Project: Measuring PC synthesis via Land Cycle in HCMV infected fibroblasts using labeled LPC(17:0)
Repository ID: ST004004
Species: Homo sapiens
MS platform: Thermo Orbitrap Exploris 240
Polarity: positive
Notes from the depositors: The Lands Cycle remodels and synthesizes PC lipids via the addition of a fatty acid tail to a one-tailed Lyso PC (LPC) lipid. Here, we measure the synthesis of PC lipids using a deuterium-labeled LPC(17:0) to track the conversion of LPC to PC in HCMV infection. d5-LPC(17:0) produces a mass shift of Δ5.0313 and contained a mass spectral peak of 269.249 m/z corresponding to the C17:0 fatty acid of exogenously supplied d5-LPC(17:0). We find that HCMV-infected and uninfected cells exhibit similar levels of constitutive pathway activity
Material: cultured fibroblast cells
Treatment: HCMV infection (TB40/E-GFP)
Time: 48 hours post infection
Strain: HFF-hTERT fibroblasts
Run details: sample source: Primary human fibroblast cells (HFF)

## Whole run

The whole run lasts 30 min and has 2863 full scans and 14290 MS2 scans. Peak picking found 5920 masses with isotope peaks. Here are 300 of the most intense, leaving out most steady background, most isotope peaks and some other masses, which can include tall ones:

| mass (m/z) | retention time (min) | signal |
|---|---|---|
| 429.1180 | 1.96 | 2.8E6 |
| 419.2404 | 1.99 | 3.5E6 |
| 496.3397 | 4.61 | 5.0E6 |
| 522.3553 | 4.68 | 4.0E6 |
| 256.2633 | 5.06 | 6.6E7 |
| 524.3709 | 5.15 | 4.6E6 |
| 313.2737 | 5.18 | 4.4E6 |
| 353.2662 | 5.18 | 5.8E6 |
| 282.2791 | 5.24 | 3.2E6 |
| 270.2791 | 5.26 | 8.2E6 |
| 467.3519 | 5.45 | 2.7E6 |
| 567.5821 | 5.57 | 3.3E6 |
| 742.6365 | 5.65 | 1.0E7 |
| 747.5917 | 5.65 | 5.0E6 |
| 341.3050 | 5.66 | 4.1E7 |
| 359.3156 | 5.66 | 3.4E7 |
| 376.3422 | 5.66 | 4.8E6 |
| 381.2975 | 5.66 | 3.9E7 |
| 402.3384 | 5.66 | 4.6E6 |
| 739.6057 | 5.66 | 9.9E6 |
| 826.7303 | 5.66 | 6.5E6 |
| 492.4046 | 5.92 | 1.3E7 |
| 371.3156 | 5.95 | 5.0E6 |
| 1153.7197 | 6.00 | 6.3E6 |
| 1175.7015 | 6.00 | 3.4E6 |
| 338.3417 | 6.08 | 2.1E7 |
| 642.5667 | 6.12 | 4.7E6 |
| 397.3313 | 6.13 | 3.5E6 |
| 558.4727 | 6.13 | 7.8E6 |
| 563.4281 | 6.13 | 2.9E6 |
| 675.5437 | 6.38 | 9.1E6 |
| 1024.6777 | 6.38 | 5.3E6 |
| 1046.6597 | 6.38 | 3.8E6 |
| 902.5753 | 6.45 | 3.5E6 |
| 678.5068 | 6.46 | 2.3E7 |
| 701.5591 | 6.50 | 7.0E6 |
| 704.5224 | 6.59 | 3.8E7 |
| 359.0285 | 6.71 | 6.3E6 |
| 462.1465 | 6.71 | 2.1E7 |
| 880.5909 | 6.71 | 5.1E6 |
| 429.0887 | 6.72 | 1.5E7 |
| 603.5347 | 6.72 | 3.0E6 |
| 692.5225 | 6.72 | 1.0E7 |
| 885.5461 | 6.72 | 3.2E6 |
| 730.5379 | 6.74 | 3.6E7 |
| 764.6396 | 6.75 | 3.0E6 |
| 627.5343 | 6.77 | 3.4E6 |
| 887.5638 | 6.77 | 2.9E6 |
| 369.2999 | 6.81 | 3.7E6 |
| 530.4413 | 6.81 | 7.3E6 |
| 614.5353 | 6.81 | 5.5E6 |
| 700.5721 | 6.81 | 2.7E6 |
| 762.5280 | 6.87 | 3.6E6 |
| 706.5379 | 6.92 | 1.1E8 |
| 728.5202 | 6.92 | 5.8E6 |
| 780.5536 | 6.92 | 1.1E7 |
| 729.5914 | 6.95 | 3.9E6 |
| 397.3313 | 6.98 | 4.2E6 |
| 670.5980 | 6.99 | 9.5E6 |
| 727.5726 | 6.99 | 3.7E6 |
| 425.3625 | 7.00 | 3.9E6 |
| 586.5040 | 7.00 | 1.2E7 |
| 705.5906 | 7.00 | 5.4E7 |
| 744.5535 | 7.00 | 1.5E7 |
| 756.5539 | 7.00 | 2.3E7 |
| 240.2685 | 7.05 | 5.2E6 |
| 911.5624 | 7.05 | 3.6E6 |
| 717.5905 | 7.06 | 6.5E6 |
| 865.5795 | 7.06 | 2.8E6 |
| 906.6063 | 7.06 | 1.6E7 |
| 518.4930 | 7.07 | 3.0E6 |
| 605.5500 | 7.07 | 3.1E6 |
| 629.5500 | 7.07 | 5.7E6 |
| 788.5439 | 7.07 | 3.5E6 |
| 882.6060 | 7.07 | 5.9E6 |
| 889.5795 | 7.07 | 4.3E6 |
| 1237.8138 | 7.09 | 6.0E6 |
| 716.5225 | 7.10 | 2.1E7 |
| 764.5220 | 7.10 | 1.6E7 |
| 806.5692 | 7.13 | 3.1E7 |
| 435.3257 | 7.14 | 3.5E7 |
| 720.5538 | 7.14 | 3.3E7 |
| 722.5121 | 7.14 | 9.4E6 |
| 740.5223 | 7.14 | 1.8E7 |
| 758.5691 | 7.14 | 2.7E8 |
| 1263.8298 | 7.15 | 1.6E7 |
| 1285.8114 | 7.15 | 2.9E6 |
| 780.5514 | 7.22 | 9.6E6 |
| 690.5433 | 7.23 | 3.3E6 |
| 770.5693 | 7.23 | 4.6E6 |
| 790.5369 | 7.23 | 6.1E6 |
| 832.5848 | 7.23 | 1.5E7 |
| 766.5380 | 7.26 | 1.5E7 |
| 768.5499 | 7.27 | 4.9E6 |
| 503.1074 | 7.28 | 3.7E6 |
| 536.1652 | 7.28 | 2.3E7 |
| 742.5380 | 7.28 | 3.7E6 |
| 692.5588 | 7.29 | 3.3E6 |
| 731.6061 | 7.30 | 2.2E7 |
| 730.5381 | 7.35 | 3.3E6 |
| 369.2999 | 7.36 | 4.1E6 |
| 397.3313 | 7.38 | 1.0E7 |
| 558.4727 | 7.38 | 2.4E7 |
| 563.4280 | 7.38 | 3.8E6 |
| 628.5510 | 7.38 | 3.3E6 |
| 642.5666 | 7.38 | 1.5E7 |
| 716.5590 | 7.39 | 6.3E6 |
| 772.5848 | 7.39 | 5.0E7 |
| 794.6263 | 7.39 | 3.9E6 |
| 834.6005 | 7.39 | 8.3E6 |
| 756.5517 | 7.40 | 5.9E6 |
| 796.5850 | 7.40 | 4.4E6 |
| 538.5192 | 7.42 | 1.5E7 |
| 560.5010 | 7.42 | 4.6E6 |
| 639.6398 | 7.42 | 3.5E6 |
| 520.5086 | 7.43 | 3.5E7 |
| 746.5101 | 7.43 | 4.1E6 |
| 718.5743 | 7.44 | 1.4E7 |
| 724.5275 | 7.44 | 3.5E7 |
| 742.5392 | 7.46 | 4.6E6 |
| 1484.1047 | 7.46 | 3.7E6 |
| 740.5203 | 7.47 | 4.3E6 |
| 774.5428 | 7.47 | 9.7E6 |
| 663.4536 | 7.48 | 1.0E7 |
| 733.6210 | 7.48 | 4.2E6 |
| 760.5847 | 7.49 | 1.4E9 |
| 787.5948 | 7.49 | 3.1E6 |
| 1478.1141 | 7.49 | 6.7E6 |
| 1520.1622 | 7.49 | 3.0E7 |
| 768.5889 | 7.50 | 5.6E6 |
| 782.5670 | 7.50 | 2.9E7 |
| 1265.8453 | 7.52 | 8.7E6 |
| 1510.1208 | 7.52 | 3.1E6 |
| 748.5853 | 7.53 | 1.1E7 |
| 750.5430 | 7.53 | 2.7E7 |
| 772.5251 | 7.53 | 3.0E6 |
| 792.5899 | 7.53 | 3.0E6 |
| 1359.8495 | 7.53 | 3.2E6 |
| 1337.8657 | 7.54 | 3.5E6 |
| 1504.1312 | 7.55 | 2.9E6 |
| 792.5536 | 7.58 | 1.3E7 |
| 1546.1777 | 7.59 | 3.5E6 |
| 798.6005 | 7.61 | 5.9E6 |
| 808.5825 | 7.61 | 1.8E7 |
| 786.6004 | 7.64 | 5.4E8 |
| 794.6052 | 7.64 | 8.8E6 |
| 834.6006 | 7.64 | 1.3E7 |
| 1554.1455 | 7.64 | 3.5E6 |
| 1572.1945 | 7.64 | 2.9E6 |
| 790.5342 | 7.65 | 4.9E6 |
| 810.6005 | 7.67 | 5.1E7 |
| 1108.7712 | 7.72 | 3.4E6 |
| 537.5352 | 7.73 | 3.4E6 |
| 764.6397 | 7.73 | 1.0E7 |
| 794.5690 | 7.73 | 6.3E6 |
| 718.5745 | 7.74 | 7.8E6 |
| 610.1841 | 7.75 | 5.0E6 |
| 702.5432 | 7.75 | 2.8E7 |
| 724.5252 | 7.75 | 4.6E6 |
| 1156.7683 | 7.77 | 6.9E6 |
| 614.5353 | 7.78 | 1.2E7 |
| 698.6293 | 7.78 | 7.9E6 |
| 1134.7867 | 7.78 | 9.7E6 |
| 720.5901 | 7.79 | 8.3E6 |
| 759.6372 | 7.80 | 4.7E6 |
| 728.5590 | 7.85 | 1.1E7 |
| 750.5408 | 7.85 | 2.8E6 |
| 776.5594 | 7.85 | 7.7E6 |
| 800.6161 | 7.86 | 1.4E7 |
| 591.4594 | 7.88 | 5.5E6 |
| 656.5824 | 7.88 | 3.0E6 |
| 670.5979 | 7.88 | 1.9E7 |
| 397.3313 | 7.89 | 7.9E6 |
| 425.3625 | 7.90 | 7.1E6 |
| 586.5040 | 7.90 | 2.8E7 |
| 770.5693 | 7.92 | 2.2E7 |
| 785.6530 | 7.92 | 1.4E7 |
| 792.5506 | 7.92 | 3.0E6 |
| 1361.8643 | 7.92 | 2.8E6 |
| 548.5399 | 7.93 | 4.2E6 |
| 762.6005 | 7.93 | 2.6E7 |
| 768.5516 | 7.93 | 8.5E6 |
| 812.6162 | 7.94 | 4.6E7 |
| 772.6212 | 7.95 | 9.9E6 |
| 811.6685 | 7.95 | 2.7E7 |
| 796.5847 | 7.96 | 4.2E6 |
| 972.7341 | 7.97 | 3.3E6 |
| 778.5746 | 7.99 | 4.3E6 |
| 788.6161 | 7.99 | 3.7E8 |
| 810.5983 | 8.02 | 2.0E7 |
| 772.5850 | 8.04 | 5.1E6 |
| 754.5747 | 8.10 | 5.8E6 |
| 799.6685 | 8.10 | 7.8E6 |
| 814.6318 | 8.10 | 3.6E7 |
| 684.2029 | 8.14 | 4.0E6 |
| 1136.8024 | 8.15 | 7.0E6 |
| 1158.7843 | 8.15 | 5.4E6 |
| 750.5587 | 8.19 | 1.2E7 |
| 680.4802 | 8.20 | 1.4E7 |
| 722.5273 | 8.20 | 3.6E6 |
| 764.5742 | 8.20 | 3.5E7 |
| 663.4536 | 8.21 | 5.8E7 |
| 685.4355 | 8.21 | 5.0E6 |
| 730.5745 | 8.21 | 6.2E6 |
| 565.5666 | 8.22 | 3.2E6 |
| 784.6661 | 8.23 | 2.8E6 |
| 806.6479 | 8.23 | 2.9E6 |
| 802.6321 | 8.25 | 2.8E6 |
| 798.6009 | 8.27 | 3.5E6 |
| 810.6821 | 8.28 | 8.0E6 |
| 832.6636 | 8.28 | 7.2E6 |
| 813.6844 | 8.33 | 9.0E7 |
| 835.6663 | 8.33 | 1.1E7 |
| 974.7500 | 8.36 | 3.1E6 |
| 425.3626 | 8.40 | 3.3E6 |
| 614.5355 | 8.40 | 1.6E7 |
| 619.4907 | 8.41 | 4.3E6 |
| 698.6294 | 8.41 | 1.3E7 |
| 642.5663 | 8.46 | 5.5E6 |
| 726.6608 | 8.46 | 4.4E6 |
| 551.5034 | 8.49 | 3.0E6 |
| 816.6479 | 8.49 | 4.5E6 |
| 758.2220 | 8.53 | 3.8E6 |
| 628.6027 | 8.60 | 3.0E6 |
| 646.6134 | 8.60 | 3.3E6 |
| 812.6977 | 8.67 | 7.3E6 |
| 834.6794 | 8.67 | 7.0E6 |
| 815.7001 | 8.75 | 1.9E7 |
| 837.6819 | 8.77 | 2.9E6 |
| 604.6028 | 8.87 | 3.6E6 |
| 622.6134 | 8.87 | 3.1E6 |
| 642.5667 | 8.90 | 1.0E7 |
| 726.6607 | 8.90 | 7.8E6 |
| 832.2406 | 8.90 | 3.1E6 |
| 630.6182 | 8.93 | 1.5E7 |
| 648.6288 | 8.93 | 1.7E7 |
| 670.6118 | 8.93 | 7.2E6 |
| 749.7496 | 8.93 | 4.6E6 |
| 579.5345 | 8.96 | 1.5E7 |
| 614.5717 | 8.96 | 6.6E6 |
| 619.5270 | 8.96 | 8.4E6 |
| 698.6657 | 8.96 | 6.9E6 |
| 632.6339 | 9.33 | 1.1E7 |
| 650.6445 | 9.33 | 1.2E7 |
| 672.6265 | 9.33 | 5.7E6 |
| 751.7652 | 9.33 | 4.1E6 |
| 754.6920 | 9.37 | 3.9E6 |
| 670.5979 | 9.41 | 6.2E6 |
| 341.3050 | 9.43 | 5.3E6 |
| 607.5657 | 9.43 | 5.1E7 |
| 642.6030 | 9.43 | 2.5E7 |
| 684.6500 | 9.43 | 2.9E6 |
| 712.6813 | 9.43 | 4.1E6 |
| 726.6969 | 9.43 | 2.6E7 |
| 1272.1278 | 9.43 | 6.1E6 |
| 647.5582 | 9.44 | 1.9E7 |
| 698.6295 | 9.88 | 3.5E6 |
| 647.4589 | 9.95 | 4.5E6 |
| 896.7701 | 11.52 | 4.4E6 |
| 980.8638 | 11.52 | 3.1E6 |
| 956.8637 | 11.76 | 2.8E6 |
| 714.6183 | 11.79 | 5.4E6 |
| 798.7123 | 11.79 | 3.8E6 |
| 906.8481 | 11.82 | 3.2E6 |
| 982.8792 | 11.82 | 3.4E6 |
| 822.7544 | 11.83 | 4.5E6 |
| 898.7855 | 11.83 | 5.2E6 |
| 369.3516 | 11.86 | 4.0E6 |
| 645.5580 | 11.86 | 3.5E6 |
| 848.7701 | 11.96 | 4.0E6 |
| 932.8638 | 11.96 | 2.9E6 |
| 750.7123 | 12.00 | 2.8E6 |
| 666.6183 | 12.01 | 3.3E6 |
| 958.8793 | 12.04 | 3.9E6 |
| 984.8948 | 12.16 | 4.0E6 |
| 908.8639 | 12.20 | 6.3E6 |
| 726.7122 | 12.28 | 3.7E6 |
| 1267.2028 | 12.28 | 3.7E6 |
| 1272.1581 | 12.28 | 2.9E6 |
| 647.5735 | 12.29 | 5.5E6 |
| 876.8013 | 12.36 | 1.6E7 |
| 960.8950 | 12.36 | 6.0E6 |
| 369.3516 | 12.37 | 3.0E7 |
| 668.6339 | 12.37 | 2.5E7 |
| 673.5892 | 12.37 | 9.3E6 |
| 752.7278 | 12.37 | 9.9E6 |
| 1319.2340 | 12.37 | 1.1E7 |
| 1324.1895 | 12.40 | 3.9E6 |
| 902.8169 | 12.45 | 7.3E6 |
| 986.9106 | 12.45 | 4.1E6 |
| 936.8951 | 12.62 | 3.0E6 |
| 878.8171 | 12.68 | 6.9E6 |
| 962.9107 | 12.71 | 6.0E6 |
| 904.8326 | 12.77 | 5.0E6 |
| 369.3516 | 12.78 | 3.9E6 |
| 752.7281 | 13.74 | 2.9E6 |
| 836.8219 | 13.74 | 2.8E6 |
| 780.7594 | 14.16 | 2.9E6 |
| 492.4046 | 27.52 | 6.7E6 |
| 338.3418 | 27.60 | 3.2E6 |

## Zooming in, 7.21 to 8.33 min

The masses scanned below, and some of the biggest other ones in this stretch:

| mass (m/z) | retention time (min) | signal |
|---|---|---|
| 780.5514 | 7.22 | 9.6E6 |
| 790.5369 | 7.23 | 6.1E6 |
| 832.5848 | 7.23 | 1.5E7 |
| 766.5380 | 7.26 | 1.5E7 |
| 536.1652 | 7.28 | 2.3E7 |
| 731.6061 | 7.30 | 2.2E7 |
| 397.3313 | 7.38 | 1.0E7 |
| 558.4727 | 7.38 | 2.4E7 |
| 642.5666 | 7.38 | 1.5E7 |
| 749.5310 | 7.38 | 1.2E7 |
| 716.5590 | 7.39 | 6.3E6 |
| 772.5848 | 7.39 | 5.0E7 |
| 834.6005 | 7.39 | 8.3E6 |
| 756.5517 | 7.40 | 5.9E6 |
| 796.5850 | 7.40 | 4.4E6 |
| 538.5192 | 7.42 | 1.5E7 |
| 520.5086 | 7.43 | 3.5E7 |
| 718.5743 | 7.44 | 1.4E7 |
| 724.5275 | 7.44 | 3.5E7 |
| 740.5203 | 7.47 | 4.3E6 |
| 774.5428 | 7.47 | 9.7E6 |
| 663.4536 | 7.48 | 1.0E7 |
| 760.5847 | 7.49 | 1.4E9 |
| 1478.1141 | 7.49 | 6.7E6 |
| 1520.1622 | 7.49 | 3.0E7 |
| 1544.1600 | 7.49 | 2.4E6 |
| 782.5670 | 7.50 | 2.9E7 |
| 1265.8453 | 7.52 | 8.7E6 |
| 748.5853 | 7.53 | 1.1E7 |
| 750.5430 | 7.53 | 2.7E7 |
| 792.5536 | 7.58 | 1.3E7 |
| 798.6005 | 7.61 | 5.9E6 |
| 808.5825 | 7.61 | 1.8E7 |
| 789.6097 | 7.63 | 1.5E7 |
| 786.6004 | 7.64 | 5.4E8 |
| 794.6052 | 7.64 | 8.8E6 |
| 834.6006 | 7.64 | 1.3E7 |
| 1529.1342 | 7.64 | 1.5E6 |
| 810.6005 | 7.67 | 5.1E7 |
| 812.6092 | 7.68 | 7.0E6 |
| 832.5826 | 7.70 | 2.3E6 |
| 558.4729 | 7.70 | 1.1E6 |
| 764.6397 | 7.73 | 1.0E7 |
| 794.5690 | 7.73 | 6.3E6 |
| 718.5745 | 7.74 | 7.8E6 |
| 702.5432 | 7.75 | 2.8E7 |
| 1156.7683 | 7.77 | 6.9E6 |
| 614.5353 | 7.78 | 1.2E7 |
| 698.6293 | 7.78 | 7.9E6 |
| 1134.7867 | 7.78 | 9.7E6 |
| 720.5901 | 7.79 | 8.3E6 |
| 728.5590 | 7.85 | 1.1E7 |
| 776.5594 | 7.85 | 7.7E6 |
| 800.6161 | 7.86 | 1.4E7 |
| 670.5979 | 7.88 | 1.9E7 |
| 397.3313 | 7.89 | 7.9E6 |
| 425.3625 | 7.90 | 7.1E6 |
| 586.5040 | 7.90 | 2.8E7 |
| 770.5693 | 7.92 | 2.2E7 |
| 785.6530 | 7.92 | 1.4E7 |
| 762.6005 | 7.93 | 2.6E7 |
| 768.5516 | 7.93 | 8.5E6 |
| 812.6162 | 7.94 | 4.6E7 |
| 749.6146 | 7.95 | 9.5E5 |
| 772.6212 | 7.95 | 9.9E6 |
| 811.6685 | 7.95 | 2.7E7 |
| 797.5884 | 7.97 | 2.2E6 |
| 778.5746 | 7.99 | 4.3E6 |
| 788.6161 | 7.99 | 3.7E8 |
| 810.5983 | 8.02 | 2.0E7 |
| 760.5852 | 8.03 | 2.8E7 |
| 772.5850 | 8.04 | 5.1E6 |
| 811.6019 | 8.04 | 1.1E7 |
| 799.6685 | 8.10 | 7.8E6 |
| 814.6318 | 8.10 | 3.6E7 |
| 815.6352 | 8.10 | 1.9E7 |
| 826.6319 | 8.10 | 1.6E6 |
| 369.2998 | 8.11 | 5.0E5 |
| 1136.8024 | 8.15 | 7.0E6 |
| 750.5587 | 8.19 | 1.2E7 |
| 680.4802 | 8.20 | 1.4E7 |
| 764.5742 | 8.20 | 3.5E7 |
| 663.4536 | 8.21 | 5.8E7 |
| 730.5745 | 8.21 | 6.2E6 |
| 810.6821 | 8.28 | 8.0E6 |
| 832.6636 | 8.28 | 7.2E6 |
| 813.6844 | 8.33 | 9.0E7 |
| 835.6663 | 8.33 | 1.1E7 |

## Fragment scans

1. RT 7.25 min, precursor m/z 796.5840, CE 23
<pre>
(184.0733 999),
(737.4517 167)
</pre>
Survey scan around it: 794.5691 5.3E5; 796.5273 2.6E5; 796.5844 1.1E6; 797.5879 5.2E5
Ion formula probably C45H83NO8P+. (p = 0.88). Likely class: Glycerophospholipids.
Annotated peaks: 184.0733 = C5H15NO4P+

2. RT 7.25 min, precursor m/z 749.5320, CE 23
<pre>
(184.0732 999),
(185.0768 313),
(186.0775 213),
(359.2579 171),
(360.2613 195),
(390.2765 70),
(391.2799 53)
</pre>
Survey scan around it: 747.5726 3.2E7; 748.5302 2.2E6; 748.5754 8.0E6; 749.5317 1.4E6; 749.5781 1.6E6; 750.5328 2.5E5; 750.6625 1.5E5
Ion formula C43H75NO7P+; adduct and structure open. (p = 0.95) Likely class: Glycerophospholipids. The selected precursor is its M+1 isotope peak. The spectrum may be mixed.

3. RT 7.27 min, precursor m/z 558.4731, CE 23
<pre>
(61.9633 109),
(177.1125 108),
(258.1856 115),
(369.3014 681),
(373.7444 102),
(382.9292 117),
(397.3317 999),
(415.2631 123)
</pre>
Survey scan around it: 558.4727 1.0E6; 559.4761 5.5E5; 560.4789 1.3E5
Ion formula probably C32H64NO6+.
Annotated peaks: 258.1856 = C17H24NO+; 397.3317 = C24H45O4+

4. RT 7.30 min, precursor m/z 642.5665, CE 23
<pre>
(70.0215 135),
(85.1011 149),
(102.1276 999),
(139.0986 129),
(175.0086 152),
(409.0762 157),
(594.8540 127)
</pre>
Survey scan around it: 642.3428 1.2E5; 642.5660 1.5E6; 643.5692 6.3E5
Ion formula C38H76NO6+; adduct and structure open. (p = 0.97). Likely class: Glycerolipids. This scan alone may not settle the call.
Annotated peaks: 85.1011 = C6H13+

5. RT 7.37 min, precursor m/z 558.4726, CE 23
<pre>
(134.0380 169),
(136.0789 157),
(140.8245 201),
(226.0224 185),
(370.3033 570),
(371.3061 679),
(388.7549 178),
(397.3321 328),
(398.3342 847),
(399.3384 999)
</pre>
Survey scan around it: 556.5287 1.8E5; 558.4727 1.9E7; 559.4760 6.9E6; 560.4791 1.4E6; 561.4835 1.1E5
Ion formula probably C32H64NO6+. Much of the strong signal is not assigned to this ion.

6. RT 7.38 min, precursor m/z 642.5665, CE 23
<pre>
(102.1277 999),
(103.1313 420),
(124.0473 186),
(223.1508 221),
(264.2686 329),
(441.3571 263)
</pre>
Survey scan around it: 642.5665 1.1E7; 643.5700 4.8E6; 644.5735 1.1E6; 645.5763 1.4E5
Ion formula C38H76NO6+; adduct and structure open. (p = 0.97). Likely class: Glycerolipids. This scan alone may not settle the call.
Annotated peaks: 264.2686 = C18H34N+; 441.3571 = C26H49O5+

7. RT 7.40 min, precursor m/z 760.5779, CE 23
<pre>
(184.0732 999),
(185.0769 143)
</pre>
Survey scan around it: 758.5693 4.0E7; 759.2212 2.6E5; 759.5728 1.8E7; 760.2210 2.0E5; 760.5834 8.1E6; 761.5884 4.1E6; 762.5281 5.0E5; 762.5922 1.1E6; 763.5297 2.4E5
Likely the lipid PC 34:2 (C42H80NO8P, [M+H]+). The selected precursor is its M+2 isotope peak. (p = 0.84)

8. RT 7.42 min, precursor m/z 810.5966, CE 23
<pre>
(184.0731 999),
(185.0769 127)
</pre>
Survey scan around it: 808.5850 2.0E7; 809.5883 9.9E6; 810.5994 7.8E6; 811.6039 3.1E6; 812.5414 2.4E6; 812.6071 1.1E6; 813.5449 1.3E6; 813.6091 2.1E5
Ion formula probably C44H86NNaO8P+. Another ion of the same compound would help confirm this. (p = 0.72)

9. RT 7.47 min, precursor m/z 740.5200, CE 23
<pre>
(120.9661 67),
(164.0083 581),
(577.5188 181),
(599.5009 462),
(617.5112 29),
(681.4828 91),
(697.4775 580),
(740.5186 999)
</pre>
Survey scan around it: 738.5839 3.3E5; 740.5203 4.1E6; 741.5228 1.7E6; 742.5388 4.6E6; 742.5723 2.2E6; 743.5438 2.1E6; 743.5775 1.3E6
Likely the lipid PE 34:1 (C39H76NO8P, [M+Na]+). Another ion of the same compound would help confirm this. (p = 0.88).
Annotated peaks: 164.0083 = C2H8NNaO4P+; 577.5188 = C37H69O4+; 599.5009 = C37H68NaO4+; 617.5112 = C37H70NaO5+; 681.4828 = C37H71NaO7P+; 697.4775 = C37H71NaO8P+; 740.5186 = C39H76NNaO8P+ (precursor)

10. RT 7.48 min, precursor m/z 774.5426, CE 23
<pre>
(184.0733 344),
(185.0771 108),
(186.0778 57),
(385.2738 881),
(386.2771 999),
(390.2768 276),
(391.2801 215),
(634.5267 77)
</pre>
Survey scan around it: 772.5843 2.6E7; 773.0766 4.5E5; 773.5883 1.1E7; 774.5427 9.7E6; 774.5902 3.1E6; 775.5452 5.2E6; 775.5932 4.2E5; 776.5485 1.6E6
Ion formula C45H77NO7P+; adduct and structure open. (p = 1.00). Likely class: Glycerophospholipids.
Annotated peaks: 184.0733 = C5H15NO4P+; 385.2738 = C25H37O3+; 390.2768 = C20H41NO4P+

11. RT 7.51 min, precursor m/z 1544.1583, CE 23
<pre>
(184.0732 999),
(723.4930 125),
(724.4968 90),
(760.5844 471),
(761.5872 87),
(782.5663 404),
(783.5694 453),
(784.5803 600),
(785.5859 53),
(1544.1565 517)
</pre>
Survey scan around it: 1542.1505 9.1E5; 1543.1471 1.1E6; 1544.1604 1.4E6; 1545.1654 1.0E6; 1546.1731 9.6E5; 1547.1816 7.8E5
Ion formula C86H165N2O16P2+; adduct and structure open. Another ion of the same compound would help confirm this. Much of the strong signal is not assigned to this ion.

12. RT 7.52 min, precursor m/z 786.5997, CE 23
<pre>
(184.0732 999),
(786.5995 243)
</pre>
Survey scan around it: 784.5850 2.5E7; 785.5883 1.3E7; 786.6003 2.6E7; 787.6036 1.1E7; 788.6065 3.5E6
Ion formula probably C44H85NO8P+. (p = 0.84). Likely class: Glycerophospholipids.
Annotated peaks: 184.0732 = C5H15NO4P+; 786.5995 = C44H85NO8P+ (precursor)

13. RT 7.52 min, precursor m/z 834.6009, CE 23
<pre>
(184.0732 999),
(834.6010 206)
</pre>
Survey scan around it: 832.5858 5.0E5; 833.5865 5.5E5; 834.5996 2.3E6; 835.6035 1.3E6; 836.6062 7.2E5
Likely formula C48H84NO8P ([M+H]+, ion C48H85NO8P+). (p = 0.89). Likely class: Glycerophospholipids.
Annotated peaks: 184.0732 = C5H15NO4P+; 834.6010 = C48H85NO8P+ (precursor)

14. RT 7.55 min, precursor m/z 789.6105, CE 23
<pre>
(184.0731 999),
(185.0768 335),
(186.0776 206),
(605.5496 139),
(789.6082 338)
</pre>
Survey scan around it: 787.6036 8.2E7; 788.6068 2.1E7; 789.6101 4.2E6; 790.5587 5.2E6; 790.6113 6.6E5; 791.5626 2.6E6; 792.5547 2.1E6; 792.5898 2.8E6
Ion formula probably C43H86N2O8P+.
Annotated peaks: 184.0731 = C5H15NO4P+; 605.5496 = C39H73O4+; 789.6082 = C43H86N2O8P+ (precursor)

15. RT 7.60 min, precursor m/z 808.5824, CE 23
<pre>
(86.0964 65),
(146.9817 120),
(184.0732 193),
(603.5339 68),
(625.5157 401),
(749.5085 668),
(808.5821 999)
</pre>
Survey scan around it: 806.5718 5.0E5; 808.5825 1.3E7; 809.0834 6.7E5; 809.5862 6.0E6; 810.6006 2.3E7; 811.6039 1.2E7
Elutes with scan 12, and the two masses fit one molecule, C44H84NO8P, as [M+H]+ there and [M+Na]+ here. So this ion is probably C44H84NNaO8P+.
Annotated peaks: 86.0964 = C5H12N+; 146.9817 = C2H5NaO4P+; 749.5085 = C41H75NaO8P+; 808.5821 = C44H84NNaO8P+ (precursor)

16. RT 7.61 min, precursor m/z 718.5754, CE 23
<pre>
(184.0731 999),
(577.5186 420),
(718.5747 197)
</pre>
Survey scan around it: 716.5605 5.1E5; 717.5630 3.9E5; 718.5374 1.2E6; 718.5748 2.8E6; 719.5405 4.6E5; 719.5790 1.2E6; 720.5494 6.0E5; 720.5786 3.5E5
Likely the lipid PC O-32:1 (C40H80NO7P, [M+H]+). (p = 0.72).
Annotated peaks: 184.0731 = C5H15NO4P+; 577.5186 = C37H69O4+; 718.5747 = C40H81NO7P+ (precursor)

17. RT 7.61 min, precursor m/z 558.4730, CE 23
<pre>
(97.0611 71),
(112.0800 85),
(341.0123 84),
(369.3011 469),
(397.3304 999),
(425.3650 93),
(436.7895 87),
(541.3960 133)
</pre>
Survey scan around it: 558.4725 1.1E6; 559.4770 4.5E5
Likely formula C32H60O6 ([M+NH4]+, ion C32H64NO6+). (p = 0.97). Likely class: Glycerolipids.
Annotated peaks: 397.3304 = C24H45O4+

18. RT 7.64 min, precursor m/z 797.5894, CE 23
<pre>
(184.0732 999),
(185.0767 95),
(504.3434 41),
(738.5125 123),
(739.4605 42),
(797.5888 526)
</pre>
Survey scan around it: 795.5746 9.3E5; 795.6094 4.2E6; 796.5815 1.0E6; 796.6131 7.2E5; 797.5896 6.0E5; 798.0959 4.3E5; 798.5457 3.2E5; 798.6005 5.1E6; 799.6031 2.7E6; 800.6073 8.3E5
Ion formula probably C45H83NO8P+.

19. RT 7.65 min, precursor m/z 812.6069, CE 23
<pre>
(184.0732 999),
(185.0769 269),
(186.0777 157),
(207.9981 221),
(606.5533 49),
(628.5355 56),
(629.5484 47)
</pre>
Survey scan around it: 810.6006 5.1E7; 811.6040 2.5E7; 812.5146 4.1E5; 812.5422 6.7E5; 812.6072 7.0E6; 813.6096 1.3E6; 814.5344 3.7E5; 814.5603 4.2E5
[M+H]+ of PC 38:4, C46H84NO8P. The selected precursor is its M+2 isotope peak. (p = 0.93)

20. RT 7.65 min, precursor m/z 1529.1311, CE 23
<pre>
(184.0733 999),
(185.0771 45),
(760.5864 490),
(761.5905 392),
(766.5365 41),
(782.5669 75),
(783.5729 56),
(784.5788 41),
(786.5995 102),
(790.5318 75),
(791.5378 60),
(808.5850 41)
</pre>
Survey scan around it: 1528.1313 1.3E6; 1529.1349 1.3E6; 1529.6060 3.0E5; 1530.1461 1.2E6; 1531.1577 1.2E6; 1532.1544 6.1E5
Ion formula probably C84H160N3O16P2+.
Annotated peaks: 184.0733 = C5H15NO4P+

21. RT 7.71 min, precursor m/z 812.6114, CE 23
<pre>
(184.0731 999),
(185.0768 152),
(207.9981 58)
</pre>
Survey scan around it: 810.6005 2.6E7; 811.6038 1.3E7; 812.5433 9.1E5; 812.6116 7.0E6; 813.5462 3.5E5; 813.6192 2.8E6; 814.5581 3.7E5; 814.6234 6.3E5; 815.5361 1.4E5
Ion formula probably C44H88NNaO8P+. Another ion of the same compound would help confirm this. (p = 0.84).
Annotated peaks: 207.9981 = C3H8NNaO6P+

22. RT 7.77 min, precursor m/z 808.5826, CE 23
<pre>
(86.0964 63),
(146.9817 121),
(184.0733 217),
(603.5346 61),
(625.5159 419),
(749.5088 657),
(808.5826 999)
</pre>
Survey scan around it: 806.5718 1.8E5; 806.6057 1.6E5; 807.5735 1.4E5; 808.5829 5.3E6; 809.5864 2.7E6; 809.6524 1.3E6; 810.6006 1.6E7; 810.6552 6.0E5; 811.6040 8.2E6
This mass peaks at the same time as that of scan 12, and the two masses fit one molecule, C44H84NO8P, as [M+H]+ there and [M+Na]+ here. So this ion is probably C44H84NNaO8P+.
Annotated peaks: 86.0964 = C5H12N+; 146.9817 = C2H5NaO4P+; 603.5346 = C39H71O4+; 749.5088 = C41H75NaO8P+; 808.5826 = C44H84NNaO8P+ (precursor)

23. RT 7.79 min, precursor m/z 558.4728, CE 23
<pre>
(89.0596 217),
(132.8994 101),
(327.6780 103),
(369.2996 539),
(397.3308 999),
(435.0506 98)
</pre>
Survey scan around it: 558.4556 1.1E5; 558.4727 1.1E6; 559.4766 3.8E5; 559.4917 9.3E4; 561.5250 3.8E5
Ion formula probably C32H64NO6+.
Annotated peaks: 369.2996 = C22H41O4+; 397.3308 = C24H45O4+

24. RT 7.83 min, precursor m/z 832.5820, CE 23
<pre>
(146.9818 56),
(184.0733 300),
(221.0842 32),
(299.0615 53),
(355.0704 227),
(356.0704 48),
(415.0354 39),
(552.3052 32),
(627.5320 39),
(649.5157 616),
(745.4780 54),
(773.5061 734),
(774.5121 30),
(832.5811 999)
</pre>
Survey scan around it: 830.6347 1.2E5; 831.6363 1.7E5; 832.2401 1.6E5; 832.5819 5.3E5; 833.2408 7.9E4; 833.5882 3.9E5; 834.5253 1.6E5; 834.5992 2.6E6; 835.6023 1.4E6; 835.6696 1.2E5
Ion formula probably C46H84NNaO8P+. (p = 0.80). Likely class: Glycerophospholipids.
Annotated peaks: 146.9818 = C2H5NaO4P+; 552.3052 = C27H48NNaO7P+; 627.5320 = C39H72NaO4+; 745.4780 = C41H71NaO8P+; 832.5811 = C46H84NNaO8P+ (precursor)

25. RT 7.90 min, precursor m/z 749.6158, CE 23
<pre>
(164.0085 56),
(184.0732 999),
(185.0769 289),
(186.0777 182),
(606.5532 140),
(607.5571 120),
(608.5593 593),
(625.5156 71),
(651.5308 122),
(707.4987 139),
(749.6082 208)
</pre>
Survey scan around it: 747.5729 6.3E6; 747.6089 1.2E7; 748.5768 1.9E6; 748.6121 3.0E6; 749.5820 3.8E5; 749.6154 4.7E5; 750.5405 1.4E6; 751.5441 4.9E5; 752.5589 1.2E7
A weak lead: PC O-33:1, C41H82NO7P, [M+NH4]+. Another ion of the same compound would help confirm this. (p = 0.57).
Annotated peaks: 184.0732 = C5H15NO4P+; 608.5593 = C38H74NO4+; 625.5156 = C34H74O7P+; 651.5308 = C36H76O7P+; 749.6082 = C41H86N2O7P+ (precursor)

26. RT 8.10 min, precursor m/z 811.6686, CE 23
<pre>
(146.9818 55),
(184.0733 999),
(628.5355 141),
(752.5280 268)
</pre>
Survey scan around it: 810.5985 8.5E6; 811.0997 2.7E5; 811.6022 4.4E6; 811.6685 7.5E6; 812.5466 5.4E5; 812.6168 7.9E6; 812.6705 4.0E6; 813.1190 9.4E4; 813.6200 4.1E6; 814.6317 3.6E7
[M+H]+ of SM 42:3;O2, C47H91N2O6P. (p = 0.98).
Annotated peaks: 184.0733 = C5H15NO4P+

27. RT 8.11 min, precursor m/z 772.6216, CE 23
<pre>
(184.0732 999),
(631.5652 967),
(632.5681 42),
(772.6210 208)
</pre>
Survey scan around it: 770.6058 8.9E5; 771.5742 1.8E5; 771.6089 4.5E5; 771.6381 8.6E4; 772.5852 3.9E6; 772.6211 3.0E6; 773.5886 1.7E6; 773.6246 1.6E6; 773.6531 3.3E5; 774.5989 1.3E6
[M+H]+ of PC O-36:2, C44H86NO7P. (p = 0.97).
Annotated peaks: 184.0732 = C5H15NO4P+; 631.5652 = C41H75O4+; 772.6210 = C44H87NO7P+ (precursor)

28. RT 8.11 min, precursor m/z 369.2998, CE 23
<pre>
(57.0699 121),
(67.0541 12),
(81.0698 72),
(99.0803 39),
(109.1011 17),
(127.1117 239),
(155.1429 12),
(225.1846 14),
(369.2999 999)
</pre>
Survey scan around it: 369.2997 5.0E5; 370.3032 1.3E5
Ion formula C22H41O4+; adduct and structure open. (p = 1.00). Likely class: Fatty Acyls.
Annotated peaks: 57.0699 = C4H9+; 67.0541 = C5H7+; 81.0698 = C6H9+; 99.0803 = C6H11O+; 109.1011 = C8H13+; 127.1117 = C8H15O+; 155.1429 = C10H19O+; 225.1846 = C14H25O2+; 369.2999 = C22H41O4+ (precursor)

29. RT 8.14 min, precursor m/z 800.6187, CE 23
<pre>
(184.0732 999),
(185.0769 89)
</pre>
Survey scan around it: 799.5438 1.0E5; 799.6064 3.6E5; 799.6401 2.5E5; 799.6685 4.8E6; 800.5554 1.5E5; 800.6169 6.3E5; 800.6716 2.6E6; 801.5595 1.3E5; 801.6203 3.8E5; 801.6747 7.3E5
Likely formula C45H86NO8P ([M+H]+, ion C45H87NO8P+). (p = 0.97). Likely class: Glycerophospholipids.
Annotated peaks: 184.0732 = C5H15NO4P+

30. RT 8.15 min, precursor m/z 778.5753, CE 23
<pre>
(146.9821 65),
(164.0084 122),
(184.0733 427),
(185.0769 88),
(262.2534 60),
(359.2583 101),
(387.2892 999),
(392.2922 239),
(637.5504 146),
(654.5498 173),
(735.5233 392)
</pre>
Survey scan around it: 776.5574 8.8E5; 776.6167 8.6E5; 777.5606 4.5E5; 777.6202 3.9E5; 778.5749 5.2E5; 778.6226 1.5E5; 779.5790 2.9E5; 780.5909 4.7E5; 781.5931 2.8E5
Ion formula C45H81NO7P+; adduct and structure open. (p = 0.99). Likely class: Glycerophospholipids.
Annotated peaks: 184.0733 = C5H15NO4P+; 262.2534 = C18H32N+; 359.2583 = C23H35O3+; 387.2892 = C25H39O3+; 392.2922 = C20H43NO4P+

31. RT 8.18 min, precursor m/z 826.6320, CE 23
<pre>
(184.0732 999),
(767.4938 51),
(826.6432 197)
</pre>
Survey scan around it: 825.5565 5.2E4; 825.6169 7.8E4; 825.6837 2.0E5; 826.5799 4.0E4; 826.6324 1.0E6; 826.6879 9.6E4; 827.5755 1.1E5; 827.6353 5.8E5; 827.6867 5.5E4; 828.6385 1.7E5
Ion formula C47H89NO8P+; adduct and structure open. (p = 0.91). Likely class: Glycerophospholipids.
Annotated peaks: 184.0732 = C5H15NO4P+

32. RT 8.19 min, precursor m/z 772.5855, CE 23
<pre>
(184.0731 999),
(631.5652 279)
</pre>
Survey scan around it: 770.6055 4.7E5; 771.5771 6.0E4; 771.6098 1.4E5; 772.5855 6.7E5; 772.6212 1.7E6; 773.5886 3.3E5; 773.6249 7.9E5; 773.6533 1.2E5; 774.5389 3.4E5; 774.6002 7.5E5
Ion formula C43H83NO8P+; adduct and structure open. (p = 1.00). Likely class: Glycerophospholipids.
Annotated peaks: 184.0731 = C5H15NO4P+; 631.5652 = C41H75O4+

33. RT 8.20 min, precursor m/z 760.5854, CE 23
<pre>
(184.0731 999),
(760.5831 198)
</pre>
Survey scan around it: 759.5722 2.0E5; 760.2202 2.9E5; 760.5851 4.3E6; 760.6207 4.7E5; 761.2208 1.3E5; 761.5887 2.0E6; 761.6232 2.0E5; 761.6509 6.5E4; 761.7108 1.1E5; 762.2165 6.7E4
Likely formula C42H82NO8P ([M+H]+, ion C42H83NO8P+). (p = 0.90). Likely class: Glycerophospholipids.
Annotated peaks: 184.0731 = C5H15NO4P+; 760.5831 = C42H83NO8P+ (precursor)

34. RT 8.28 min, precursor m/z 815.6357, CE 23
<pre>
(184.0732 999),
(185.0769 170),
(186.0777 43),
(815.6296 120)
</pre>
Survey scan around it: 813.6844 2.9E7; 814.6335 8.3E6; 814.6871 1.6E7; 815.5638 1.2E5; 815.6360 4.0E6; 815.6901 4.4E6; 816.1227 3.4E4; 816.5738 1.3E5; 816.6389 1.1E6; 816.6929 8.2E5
[M+H]+ of PC 38:2, C46H88NO8P. The selected precursor is its M+1 isotope peak. (p = 0.93) The spectrum may be mixed.

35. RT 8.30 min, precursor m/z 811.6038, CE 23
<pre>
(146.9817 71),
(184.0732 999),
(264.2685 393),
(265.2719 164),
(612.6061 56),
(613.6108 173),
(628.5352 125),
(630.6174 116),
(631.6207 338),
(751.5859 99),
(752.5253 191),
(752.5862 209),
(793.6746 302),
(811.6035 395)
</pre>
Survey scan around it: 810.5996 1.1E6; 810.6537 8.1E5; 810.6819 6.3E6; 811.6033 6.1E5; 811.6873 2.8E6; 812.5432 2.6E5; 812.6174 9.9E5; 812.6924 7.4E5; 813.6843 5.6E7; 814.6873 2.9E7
A weak lead: PC 38:4, C46H84NO8P, [M+H]+. The selected precursor is its M+1 isotope peak. (p = 0.69) The spectrum may be mixed.

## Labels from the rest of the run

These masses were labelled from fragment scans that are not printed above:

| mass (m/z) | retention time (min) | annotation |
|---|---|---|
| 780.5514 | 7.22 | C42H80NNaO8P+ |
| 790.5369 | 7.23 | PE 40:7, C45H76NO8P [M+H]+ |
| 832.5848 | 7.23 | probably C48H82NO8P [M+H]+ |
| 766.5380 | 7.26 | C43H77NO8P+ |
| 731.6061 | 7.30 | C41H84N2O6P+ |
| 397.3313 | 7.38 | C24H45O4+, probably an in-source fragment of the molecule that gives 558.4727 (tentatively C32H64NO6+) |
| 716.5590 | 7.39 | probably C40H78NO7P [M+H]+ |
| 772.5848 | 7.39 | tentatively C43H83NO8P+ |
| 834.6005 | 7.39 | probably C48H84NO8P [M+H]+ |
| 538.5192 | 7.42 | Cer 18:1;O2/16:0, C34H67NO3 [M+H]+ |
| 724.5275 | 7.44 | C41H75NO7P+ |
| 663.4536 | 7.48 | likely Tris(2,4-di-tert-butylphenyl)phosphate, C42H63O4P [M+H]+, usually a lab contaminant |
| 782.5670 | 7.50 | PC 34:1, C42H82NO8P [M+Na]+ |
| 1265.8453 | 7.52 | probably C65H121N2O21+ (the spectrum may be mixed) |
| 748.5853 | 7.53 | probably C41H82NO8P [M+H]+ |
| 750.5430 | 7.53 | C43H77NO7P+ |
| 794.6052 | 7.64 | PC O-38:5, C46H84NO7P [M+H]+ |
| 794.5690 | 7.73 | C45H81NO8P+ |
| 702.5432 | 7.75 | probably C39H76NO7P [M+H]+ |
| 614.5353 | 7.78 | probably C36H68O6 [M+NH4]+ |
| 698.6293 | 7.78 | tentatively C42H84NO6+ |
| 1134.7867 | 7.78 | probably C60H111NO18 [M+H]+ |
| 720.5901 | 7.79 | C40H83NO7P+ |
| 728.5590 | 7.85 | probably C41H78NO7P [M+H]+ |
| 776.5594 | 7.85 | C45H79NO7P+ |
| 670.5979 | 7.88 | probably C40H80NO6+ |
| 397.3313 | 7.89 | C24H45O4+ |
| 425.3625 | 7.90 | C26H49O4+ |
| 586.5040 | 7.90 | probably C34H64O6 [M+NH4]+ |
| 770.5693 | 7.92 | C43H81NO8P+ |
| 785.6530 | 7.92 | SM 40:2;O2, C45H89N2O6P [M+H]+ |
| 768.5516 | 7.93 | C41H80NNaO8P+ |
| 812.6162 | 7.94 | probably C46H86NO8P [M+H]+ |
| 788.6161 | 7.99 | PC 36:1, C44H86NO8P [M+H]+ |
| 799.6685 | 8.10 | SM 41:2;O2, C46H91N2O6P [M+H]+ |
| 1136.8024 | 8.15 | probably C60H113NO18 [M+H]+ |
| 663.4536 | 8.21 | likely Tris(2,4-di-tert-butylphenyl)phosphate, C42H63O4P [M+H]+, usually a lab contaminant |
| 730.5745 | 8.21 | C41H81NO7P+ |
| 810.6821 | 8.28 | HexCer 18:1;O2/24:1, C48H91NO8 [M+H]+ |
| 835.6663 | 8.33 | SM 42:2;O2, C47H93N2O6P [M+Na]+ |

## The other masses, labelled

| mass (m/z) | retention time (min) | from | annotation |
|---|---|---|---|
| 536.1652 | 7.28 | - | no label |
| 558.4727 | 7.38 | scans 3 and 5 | tentatively C32H64NO6+ |
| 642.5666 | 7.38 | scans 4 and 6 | probably C38H76NO6+ |
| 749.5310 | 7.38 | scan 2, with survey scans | probably an isotope peak of 748.5278 |
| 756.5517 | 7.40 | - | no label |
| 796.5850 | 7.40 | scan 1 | tentatively C45H83NO8P+ |
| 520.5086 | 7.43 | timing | probably [M+H-H2O]+ of the molecule that gives 538.5192 (Cer 18:1;O2/16:0) |
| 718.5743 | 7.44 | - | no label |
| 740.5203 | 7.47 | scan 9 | likely PE 34:1, C39H76NO8P [M+Na]+ |
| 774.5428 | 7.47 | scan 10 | C45H77NO7P+ |
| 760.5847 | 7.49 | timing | probably [M+H]+ of the molecule that gives 782.5670 (PC 34:1) |
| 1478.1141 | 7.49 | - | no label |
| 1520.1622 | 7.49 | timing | probably [2M+H]+ of the molecule that gives 782.5670 (PC 34:1) |
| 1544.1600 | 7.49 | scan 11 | probably C86H165N2O16P2+ (the spectrum may be mixed) |
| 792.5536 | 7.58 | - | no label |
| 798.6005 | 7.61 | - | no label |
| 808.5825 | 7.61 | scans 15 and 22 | tentatively C44H84NNaO8P+ |
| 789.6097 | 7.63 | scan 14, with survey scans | probably an isotope peak of 786.6004, and not the ion that its scan alone suggests |
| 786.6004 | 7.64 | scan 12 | tentatively C44H85NO8P+ |
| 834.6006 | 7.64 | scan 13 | probably C48H84NO8P [M+H]+ |
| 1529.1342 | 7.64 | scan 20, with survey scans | probably an isotope peak of 1528.1288, and not the ion that its scan alone suggests |
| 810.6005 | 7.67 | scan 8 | tentatively C44H86NNaO8P+ |
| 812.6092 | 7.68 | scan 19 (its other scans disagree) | perhaps an isotope peak of C46H85NO8P+ |
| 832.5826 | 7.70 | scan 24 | tentatively C46H84NNaO8P+ |
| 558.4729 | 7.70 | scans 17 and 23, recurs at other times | probably C32H60O6 [M+NH4]+ (perhaps background, or a peak's tail) |
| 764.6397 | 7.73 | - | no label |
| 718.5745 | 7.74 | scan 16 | likely PC O-32:1, C40H80NO7P [M+H]+ |
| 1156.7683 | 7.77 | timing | probably [M+Na]+ of the molecule that gives 1134.7867 (C60H111NO18) |
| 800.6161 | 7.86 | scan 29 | probably C45H86NO8P [M+H]+ |
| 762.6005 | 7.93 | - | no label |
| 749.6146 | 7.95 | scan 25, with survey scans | probably an isotope peak of 746.6053, and not the ion that its scan alone suggests |
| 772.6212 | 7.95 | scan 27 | PC O-36:2, C44H86NO7P [M+H]+ |
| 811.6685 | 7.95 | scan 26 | SM 42:3;O2, C47H91N2O6P [M+H]+ |
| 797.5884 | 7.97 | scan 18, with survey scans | probably an isotope peak of 796.5847 |
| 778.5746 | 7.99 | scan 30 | C45H81NO7P+ |
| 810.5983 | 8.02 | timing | probably [M+Na]+ of the molecule that gives 788.6161 (PC 36:1) |
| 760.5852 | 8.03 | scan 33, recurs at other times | probably C42H82NO8P [M+H]+ (perhaps background, or a peak's tail) |
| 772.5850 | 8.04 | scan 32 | C43H83NO8P+ |
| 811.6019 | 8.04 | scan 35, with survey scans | probably an isotope peak of 810.5983 |
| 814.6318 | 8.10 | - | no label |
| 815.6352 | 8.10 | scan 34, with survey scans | probably an isotope peak of 814.6318 |
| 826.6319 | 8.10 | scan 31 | C47H89NO8P+ |
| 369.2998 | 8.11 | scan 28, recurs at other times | C22H41O4+ (perhaps background, or a peak's tail) |
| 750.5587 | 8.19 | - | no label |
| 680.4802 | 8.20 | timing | probably [M+NH4]+ of the molecule that gives 663.4536 (likely Tris(2,4-di-tert-butylphenyl)phosphate), usually a lab contaminant |
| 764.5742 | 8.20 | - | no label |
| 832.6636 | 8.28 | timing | probably [M+Na]+ of the molecule that gives 810.6821 (HexCer 18:1;O2/24:1) |
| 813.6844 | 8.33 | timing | probably [M+H]+ of the molecule that gives 835.6663 (SM 42:2;O2) |

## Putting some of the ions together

- At 7.42 min, 2 masses probably come from one molecule, Cer 18:1;O2/16:0 (C34H67NO3): 538.5192 [M+H]+ and 520.5086 [M+H-H2O]+.
- At 7.50 min, 3 masses probably come from one molecule, PC 34:1 (C42H82NO8P): 782.5670 [M+Na]+, 760.5847 [M+H]+ and 1520.1622 [2M+H]+.
- At 7.78 min, 2 masses probably come from one molecule, C60H111NO18: 1134.7867 [M+H]+ and 1156.7683 [M+Na]+.
- At 7.99 min, 2 masses probably come from one molecule, PC 36:1 (C44H86NO8P): 788.6161 [M+H]+ and 810.5983 [M+Na]+.
- At 8.21 min, 2 masses probably come from one molecule, likely Tris(2,4-di-tert-butylphenyl)phosphate (C42H63O4P), usually a lab contaminant: 663.4536 [M+H]+ and 680.4802 [M+NH4]+.
- At 8.28 min, 2 masses probably come from one molecule, HexCer 18:1;O2/24:1 (C48H91NO8): 810.6821 [M+H]+ and 832.6636 [M+Na]+.
- At 8.33 min, 2 masses probably come from one molecule, SM 42:2;O2 (C47H93N2O6P): 835.6663 [M+Na]+ and 813.6844 [M+H]+.